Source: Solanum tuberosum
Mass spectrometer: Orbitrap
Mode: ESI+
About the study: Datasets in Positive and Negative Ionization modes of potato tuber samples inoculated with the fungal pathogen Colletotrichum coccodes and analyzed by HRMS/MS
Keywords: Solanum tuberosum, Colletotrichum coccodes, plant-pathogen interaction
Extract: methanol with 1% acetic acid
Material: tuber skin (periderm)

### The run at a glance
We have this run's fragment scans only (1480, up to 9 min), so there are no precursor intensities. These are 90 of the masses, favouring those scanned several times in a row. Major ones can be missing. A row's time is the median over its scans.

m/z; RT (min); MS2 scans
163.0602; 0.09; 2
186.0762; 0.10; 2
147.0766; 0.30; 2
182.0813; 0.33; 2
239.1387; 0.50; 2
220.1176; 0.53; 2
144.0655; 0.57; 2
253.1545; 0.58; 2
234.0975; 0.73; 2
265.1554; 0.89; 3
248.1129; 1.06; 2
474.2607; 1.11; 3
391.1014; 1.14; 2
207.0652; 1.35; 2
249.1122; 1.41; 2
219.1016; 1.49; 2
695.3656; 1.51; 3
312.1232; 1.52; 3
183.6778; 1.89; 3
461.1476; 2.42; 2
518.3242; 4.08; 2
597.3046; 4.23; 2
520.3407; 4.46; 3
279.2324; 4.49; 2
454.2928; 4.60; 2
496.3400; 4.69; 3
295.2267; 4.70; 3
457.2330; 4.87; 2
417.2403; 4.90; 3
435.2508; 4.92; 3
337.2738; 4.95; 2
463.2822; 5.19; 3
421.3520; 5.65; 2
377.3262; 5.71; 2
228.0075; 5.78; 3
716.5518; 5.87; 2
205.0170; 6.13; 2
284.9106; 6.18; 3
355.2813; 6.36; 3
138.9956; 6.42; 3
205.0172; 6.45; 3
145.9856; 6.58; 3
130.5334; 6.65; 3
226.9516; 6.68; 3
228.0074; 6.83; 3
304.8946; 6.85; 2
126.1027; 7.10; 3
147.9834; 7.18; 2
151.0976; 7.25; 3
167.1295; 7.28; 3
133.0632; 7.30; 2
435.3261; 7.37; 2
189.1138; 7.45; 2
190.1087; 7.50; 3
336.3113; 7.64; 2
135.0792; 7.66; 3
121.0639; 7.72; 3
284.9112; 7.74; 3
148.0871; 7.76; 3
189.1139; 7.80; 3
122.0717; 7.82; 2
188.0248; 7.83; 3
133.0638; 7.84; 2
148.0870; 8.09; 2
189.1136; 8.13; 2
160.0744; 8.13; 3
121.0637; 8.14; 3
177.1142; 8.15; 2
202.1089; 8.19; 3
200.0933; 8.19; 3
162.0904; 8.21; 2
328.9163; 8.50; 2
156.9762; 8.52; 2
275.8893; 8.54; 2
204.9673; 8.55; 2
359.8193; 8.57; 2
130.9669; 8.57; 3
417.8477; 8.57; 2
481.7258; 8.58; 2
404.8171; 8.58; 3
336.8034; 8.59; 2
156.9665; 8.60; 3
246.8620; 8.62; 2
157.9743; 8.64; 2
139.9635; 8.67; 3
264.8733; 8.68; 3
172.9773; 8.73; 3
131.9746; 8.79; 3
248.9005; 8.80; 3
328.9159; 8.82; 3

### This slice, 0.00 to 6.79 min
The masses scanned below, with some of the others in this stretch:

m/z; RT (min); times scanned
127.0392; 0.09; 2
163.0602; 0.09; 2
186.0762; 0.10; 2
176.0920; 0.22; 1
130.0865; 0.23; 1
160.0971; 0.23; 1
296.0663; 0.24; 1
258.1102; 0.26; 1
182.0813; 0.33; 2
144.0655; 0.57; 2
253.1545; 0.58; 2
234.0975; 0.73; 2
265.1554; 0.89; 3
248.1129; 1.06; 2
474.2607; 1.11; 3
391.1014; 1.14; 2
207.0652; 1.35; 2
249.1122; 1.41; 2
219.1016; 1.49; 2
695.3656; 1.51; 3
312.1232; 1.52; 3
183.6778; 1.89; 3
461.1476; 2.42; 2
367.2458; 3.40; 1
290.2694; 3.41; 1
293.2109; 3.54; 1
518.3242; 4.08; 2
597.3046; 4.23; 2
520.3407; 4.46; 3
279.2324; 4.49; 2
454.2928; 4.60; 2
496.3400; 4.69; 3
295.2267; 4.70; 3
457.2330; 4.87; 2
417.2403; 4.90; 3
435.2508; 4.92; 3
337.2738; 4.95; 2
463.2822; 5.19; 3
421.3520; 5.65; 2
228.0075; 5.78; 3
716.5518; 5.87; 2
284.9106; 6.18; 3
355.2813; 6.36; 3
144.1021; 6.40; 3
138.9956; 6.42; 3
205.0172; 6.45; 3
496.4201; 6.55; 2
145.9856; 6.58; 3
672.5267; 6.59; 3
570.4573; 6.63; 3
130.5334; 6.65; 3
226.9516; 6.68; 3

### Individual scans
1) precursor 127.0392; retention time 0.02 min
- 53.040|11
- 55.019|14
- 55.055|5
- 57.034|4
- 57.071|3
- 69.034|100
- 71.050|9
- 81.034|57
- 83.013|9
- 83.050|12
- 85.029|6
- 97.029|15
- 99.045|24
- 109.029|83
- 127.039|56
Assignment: The ion is C6H7O3+. (p = 1.00).
Assigned peaks:
- 53.040 = C4H5+
- 55.019 = C3H3O+
- 55.055 = C4H7+
- 69.034 = C4H5O+
- 71.050 = C4H7O+
- 81.034 = C5H5O+
- 83.013 = C4H3O2+
- 83.050 = C5H7O+
- 85.029 = C4H5O2+
- 97.029 = C5H5O2+
- 99.045 = C5H7O2+
- 109.029 = C6H5O2+
- 127.039 = C6H7O3+ (precursor)

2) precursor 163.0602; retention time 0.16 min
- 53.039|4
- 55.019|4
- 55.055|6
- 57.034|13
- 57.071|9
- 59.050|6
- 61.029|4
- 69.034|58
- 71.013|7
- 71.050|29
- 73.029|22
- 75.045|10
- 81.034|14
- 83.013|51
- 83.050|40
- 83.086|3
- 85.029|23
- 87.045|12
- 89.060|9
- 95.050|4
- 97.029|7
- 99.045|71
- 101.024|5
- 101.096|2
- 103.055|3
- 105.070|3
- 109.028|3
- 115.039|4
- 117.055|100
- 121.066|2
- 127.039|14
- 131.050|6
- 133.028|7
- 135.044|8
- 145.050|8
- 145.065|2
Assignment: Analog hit: Mannitol | OCC(O)C(O)C(O)C(O)CO | [M+H-H2O]+ | delta -2.0157 | -H2. (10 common, 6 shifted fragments) Ion formula C6H11O5+. The link is tentative.
Assigned peaks:
- 55.019 = C3H3O+
- 57.034 = C3H5O+
- 59.050 = C3H7O+
- 61.029 = C2H5O2+
- 69.034 = C4H5O+
- 71.013 = C3H3O2+
- 71.050 = C4H7O+
- 73.029 = C3H5O2+
- 75.045 = C3H7O2+
- 81.034 = C5H5O+
- 83.013 = C4H3O2+
- 83.050 = C5H7O+
- 85.029 = C4H5O2+
- 87.045 = C4H7O2+
- 97.029 = C5H5O2+
- 99.045 = C5H7O2+
- 101.024 = C4H5O3+
- 109.028 = C6H5O2+
- 115.039 = C5H7O3+
- 117.055 = C5H9O3+
- 127.039 = C6H7O3+
- 145.050 = C6H9O4+

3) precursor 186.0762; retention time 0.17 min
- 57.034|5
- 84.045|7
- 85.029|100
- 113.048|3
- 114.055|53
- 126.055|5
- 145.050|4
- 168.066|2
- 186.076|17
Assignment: The ion is C8H12NO4+. (p = 0.99).
Assigned peaks:
- 57.034 = C3H5O+
- 84.045 = C4H6NO+
- 85.029 = C4H5O2+
- 114.055 = C5H8NO2+
- 126.055 = C6H8NO2+
- 145.050 = C6H9O4+
- 186.076 = C8H12NO4+ (precursor)

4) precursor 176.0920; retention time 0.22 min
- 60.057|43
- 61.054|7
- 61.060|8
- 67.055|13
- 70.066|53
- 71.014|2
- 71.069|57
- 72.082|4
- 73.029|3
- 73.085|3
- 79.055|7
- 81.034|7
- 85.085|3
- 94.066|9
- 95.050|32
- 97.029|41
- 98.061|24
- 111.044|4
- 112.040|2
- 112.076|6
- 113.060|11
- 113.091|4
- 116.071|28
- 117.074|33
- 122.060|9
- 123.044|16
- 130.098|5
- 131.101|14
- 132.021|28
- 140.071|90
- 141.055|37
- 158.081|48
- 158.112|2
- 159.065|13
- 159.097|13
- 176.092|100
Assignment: The ion is C7H14NO4+. (p = 0.99).
Assigned peaks:
- 67.055 = C5H7+
- 70.066 = C4H8N+
- 72.082 = C4H10N+
- 79.055 = C6H7+
- 81.034 = C5H5O+
- 94.066 = C6H8N+
- 95.050 = C6H7O+
- 97.029 = C5H5O2+
- 98.061 = C5H8NO+
- 111.044 = C6H7O2+
- 112.076 = C6H10NO+
- 113.060 = C6H9O2+
- 116.071 = C5H10NO2+
- 122.060 = C7H8NO+
- 123.044 = C7H7O2+
- 140.071 = C7H10NO2+
- 141.055 = C7H9O3+
- 158.081 = C7H12NO3+
- 159.065 = C7H11O4+
- 176.092 = C7H14NO4+ (precursor)

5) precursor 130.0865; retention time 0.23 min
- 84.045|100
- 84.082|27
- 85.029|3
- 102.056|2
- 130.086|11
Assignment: The ion is C6H12NO2+. (p = 1.00).
Assigned peaks:
- 84.045 = C4H6NO+
- 84.082 = C5H10N+
- 130.086 = C6H12NO2+ (precursor)

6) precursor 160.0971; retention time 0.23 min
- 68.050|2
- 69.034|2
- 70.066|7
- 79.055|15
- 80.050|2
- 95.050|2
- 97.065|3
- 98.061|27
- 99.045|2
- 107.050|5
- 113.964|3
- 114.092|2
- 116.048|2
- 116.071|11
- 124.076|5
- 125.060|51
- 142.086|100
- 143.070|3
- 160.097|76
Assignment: The ion is C7H14NO3+. (p = 0.99).
Assigned peaks:
- 70.066 = C4H8N+
- 79.055 = C6H7+
- 98.061 = C5H8NO+
- 107.050 = C7H7O+
- 116.071 = C5H10NO2+
- 124.076 = C7H10NO+
- 125.060 = C7H9O2+
- 142.086 = C7H12NO2+
- 160.097 = C7H14NO3+ (precursor)

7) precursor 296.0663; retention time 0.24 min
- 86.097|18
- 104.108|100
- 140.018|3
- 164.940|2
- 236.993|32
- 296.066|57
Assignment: C8H20NO6P, seen as [M+K]+; assigned to Glycero-3-phosphocholine, C[N+](C)(C)CCOP(=O)([O-])OCC(O)CO. (p = 0.95).
Chance of each structure for C8H20NO6P [M+K]+:
- Glycero-3-phosphocholine, C[N+](C)(C)CCOP(=O)([O-])OCC(O)CO (95%)
- not listed (5%)
Assigned peaks:
- 86.097 = C5H12N+
- 104.108 = C5H14NO+ choline
- 236.993 = C5H11KO6P+ (piece *CCOP(=O)([O-])OCC(O)CO)
- 296.066 = C8H20KNO6P+ (precursor)

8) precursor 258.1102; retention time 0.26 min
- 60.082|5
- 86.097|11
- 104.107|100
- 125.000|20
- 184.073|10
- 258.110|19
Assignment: Comes out with scan 7, and together they fit one molecule, C8H20NO6P, as [M+K]+ there and [M+H]+ here. Putatively Glycero-3-phosphocholine (C8H20NO6P, [M+H]+): C[N+](C)(C)CCOP(=O)([O-])OCC(O)CO Regioisomers cannot be ruled out by MS2.
Assigned peaks:
- 60.082 = C3H10N+
- 86.097 = C5H12N+
- 104.107 = C5H14NO+
- 125.000 = C2H6O4P+
- 184.073 = C5H15NO4P+
- 258.110 = C8H21NO6P+ (precursor)

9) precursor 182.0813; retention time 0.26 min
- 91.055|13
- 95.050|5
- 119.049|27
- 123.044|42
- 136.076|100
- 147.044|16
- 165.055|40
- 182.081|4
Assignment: [M+H]+ of Tyrosine (C9H11NO3); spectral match. NC(Cc1ccc(O)cc1)C(=O)O.
Assigned peaks:
- 91.055 = C7H7+
- 95.050 = C6H7O+
- 119.049 = C8H7O+
- 123.044 = C7H7O2+
- 136.076 = C8H10NO+
- 147.044 = C9H7O2+
- 165.055 = C9H9O3+
- 182.081 = C9H12NO3+ (precursor)

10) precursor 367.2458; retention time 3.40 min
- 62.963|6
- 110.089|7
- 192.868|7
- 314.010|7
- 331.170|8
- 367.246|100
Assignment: The ion is C19H36NaO5+. This ion alone may not settle the call.

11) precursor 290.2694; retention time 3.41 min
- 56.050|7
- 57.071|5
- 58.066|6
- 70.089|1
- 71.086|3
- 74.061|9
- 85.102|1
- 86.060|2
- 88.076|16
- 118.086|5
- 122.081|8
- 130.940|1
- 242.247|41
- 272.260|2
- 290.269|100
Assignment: Likely formula C16H35NO3 ([M+H]+, ion C16H36NO3+). (p = 0.90). Likely class: Organonitrogen compounds.
Chance of each structure for C16H35NO3 [M+H]+:
- N,N-bis(2-hydroxyethyl)dodecan-1-amine oxide, CCCCCCCCCCCC[N+]([O-])(CCO)CCO (49%)
- not listed (51%)
Assigned peaks:
- 56.050 = C3H6N+
- 57.071 = C4H9+
- 58.066 = C3H8N+
- 71.086 = C5H11+
- 74.061 = C3H8NO+
- 86.060 = C4H8NO+
- 88.076 = C4H10NO+
- 118.086 = C5H12NO2+
- 122.081 = C4H12NO3+
- 242.247 = C15H32NO+
- 272.260 = C16H34NO2+
- 290.269 = C16H36NO3+ (precursor)

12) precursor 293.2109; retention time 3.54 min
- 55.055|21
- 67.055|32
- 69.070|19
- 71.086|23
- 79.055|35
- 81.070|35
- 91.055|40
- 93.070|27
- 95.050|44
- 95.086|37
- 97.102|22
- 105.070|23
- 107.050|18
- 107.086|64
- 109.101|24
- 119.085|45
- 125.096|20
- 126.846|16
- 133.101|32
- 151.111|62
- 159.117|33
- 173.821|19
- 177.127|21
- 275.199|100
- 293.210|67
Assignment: The ion is C18H29O3+. (p = 1.00).
Assigned peaks:
- 55.055 = C4H7+
- 67.055 = C5H7+
- 69.070 = C5H9+
- 71.086 = C5H11+
- 79.055 = C6H7+
- 81.070 = C6H9+
- 91.055 = C7H7+
- 93.070 = C7H9+
- 95.050 = C6H7O+
- 95.086 = C7H11+
- 97.102 = C7H13+
- 105.070 = C8H9+
- 107.050 = C7H7O+
- 107.086 = C8H11+
- 109.101 = C8H13+
- 119.085 = C9H11+
- 125.096 = C8H13O+
- 133.101 = C10H13+
- 151.111 = C10H15O+
- 159.117 = C12H15+
- 177.127 = C12H17O+
- 293.210 = C18H29O3+ (precursor)

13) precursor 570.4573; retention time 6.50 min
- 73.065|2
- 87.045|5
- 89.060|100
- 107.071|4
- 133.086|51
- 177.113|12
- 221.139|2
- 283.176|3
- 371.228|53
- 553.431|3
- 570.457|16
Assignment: Likely formula C29H60O9 ([M+NH4]+, ion C29H64NO9+). (p = 0.95). Likely class: Organooxygen compounds.
Chance of each structure for C29H60O9 [M+NH4]+:
- CCCCCCCCCCCC(C)OCCOCCOCCOCCOCCOCCOCCOCCO (26%)
- CCCCCCCCCCCCCOCCOCCOCCOCCOCCOCCOCCOCCO (14%)
- CCCCCCCCCCC(CC)OCCOCCOCCOCCOCCOCCOCCOCCO (in silico) (4%)
- CCCCCCC(CCCCCC)OCCOCCOCCOCCOCCOCCOCCOCCO (in silico) (3%)
- not listed (53%)
Assigned peaks:
- 87.045 = C4H7O2+
- 89.060 = C4H9O2+
- 133.086 = C6H13O3+
- 177.113 = C8H17O4+
- 371.228 = C16H35O9+
- 570.457 = C29H64NO9+ (precursor)

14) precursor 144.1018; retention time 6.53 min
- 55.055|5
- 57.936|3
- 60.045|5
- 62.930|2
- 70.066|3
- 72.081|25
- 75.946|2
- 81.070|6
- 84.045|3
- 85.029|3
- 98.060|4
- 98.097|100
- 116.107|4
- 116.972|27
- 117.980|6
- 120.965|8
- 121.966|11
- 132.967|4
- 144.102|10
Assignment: The ion is C7H14NO2+. (p = 1.00).
Assigned peaks:
- 55.055 = C4H7+
- 60.045 = C2H6NO+
- 72.081 = C4H10N+
- 81.070 = C6H9+
- 98.097 = C6H12N+
- 144.102 = C7H14NO2+ (precursor)

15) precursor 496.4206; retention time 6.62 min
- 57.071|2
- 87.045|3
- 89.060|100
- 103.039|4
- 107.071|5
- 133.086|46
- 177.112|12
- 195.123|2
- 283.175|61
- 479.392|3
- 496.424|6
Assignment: Likely formula C26H54O7 ([M+NH4]+, ion C26H58NO7+). (p = 0.92).
Assigned peaks:
- 107.071 = C4H11O3+
- 283.175 = C12H27O7+
- 496.424 = C26H58NO7+ (precursor)

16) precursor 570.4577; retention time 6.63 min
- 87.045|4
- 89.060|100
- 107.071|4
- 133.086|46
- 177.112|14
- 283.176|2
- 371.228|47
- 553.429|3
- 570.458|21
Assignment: Likely formula C29H60O9 ([M+NH4]+, ion C29H64NO9+). (p = 0.95). Likely class: Organooxygen compounds.
Chance of each structure for C29H60O9 [M+NH4]+:
- CCCCCCCCCCCC(C)OCCOCCOCCOCCOCCOCCOCCOCCO (26%)
- CCCCCCCCCCCCCOCCOCCOCCOCCOCCOCCOCCOCCO (14%)
- CCCCCCCCCCC(CC)OCCOCCOCCOCCOCCOCCOCCOCCO (in silico) (4%)
- CCCCCCC(CCCCCC)OCCOCCOCCOCCOCCOCCOCCOCCO (in silico) (3%)
- not listed (53%)
Assigned peaks:
- 87.045 = C4H7O2+
- 89.060 = C4H9O2+
- 133.086 = C6H13O3+
- 177.112 = C8H17O4+
- 371.228 = C16H35O9+
- 570.458 = C29H64NO9+ (precursor)

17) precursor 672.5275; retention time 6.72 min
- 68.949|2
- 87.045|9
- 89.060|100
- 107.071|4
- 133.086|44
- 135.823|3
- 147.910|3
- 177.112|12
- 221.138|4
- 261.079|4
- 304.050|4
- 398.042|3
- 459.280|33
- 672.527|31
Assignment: Likely formula C34H70O11 ([M+NH4]+, ion C34H74NO11+). (p = 0.92).
Chance of each structure for C34H70O11 [M+NH4]+:
- CCCCCCCCCCCCCCOCCOCCOCCOCCOCCOCCOCCOCCOCCOCCO (28%)
- CCCCCCCCCCCCC(C)OCCOCCOCCOCCOCCOCCOCCOCCOCCOCCO (in silico) (5%)
- not listed (67%)
Assigned peaks:
- 87.045 = C4H7O2+
- 89.060 = C4H9O2+
- 133.086 = C6H13O3+
- 177.112 = C8H17O4+
- 221.138 = C10H21O5+
- 459.280 = C20H43O11+
- 672.527 = C34H74NO11+ (precursor)

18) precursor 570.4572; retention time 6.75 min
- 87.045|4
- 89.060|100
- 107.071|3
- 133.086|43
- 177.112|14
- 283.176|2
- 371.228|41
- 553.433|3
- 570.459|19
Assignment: Likely formula C29H60O9 ([M+NH4]+, ion C29H64NO9+). (p = 0.96).
Chance of each structure for C29H60O9 [M+NH4]+:
- CCCCCCCCCCCC(C)OCCOCCOCCOCCOCCOCCOCCOCCO (26%)
- CCCCCCCCCCCCCOCCOCCOCCOCCOCCOCCOCCOCCO (14%)
- CCCCCCCCCCC(CC)OCCOCCOCCOCCOCCOCCOCCOCCO (in silico) (4%)
- CCCCCCC(CCCCCC)OCCOCCOCCOCCOCCOCCOCCOCCO (in silico) (3%)
- not listed (53%)
Assigned peaks:
- 89.060 = C4H9O2+
- 133.086 = C6H13O3+
- 177.112 = C8H17O4+
- 371.228 = C16H35O9+
- 570.459 = C29H64NO9+ (precursor)

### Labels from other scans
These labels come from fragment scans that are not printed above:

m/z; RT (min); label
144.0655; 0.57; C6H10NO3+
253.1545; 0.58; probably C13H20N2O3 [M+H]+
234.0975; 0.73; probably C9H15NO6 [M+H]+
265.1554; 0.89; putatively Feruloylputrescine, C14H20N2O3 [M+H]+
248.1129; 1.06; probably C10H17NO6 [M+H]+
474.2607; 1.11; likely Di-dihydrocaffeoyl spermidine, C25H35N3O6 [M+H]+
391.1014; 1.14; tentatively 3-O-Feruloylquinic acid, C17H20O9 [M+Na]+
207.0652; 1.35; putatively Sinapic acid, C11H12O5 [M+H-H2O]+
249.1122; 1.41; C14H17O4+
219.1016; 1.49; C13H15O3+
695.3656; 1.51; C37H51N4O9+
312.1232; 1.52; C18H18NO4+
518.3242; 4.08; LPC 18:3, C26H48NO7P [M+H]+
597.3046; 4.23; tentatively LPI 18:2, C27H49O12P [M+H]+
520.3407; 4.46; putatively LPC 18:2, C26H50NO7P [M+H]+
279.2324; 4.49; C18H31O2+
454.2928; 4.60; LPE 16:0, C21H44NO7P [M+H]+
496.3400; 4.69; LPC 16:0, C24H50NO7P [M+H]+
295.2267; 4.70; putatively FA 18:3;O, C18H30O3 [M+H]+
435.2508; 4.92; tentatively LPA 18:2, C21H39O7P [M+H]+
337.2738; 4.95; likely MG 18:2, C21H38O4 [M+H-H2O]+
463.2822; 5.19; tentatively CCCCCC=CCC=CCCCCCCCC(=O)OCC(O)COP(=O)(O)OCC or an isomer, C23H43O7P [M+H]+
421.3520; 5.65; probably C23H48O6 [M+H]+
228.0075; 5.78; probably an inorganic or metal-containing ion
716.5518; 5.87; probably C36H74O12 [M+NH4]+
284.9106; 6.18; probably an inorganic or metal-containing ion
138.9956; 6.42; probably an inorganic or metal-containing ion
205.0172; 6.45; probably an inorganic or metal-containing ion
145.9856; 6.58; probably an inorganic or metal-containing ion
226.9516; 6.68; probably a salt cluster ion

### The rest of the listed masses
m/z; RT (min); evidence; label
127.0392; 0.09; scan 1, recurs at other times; C6H7O3+ (perhaps background, or a peak's tail)
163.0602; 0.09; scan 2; C6H11O5+
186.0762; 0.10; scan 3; C8H12NO4+
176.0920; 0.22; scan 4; C7H14NO4+
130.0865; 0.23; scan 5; C6H12NO2+
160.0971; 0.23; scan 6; C7H14NO3+
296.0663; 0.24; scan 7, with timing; probably [M+K]+ of the molecule that gives 258.1102 (putatively Glycero-3-phosphocholine)
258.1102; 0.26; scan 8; putatively Glycero-3-phosphocholine, C8H20NO6P [M+H]+
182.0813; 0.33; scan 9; putatively Tyrosine, C9H11NO3 [M+H]+
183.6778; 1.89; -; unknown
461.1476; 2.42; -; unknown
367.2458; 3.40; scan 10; probably C19H36NaO5+
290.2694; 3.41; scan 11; probably C16H35NO3 [M+H]+
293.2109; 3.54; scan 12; C18H29O3+
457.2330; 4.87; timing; probably [M+Na]+ of the molecule that gives 435.2508 (tentatively LPA 18:2)
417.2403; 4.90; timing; probably [M+H-H2O]+ of the molecule that gives 435.2508 (tentatively LPA 18:2)
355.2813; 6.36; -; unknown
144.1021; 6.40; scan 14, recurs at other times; C7H14NO2+ (perhaps background, or a peak's tail)
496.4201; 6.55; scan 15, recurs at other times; probably C26H54O7 [M+NH4]+ (perhaps background, or a peak's tail)
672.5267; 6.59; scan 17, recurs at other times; probably C34H70O11 [M+NH4]+ (perhaps background, or a peak's tail)
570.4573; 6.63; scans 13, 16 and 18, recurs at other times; probably C29H60O9 [M+NH4]+ (perhaps background, or a peak's tail)
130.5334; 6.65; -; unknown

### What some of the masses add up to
- At 0.26 min, 2 masses probably come from one molecule, putatively Glycero-3-phosphocholine (C8H20NO6P): 258.1102 [M+H]+ and 296.0663 [M+K]+.
- At 4.92 min, 3 masses probably come from one molecule, tentatively LPA 18:2 (C21H39O7P): 435.2508 [M+H]+, 457.2330 [M+Na]+ and 417.2403 [M+H-H2O]+.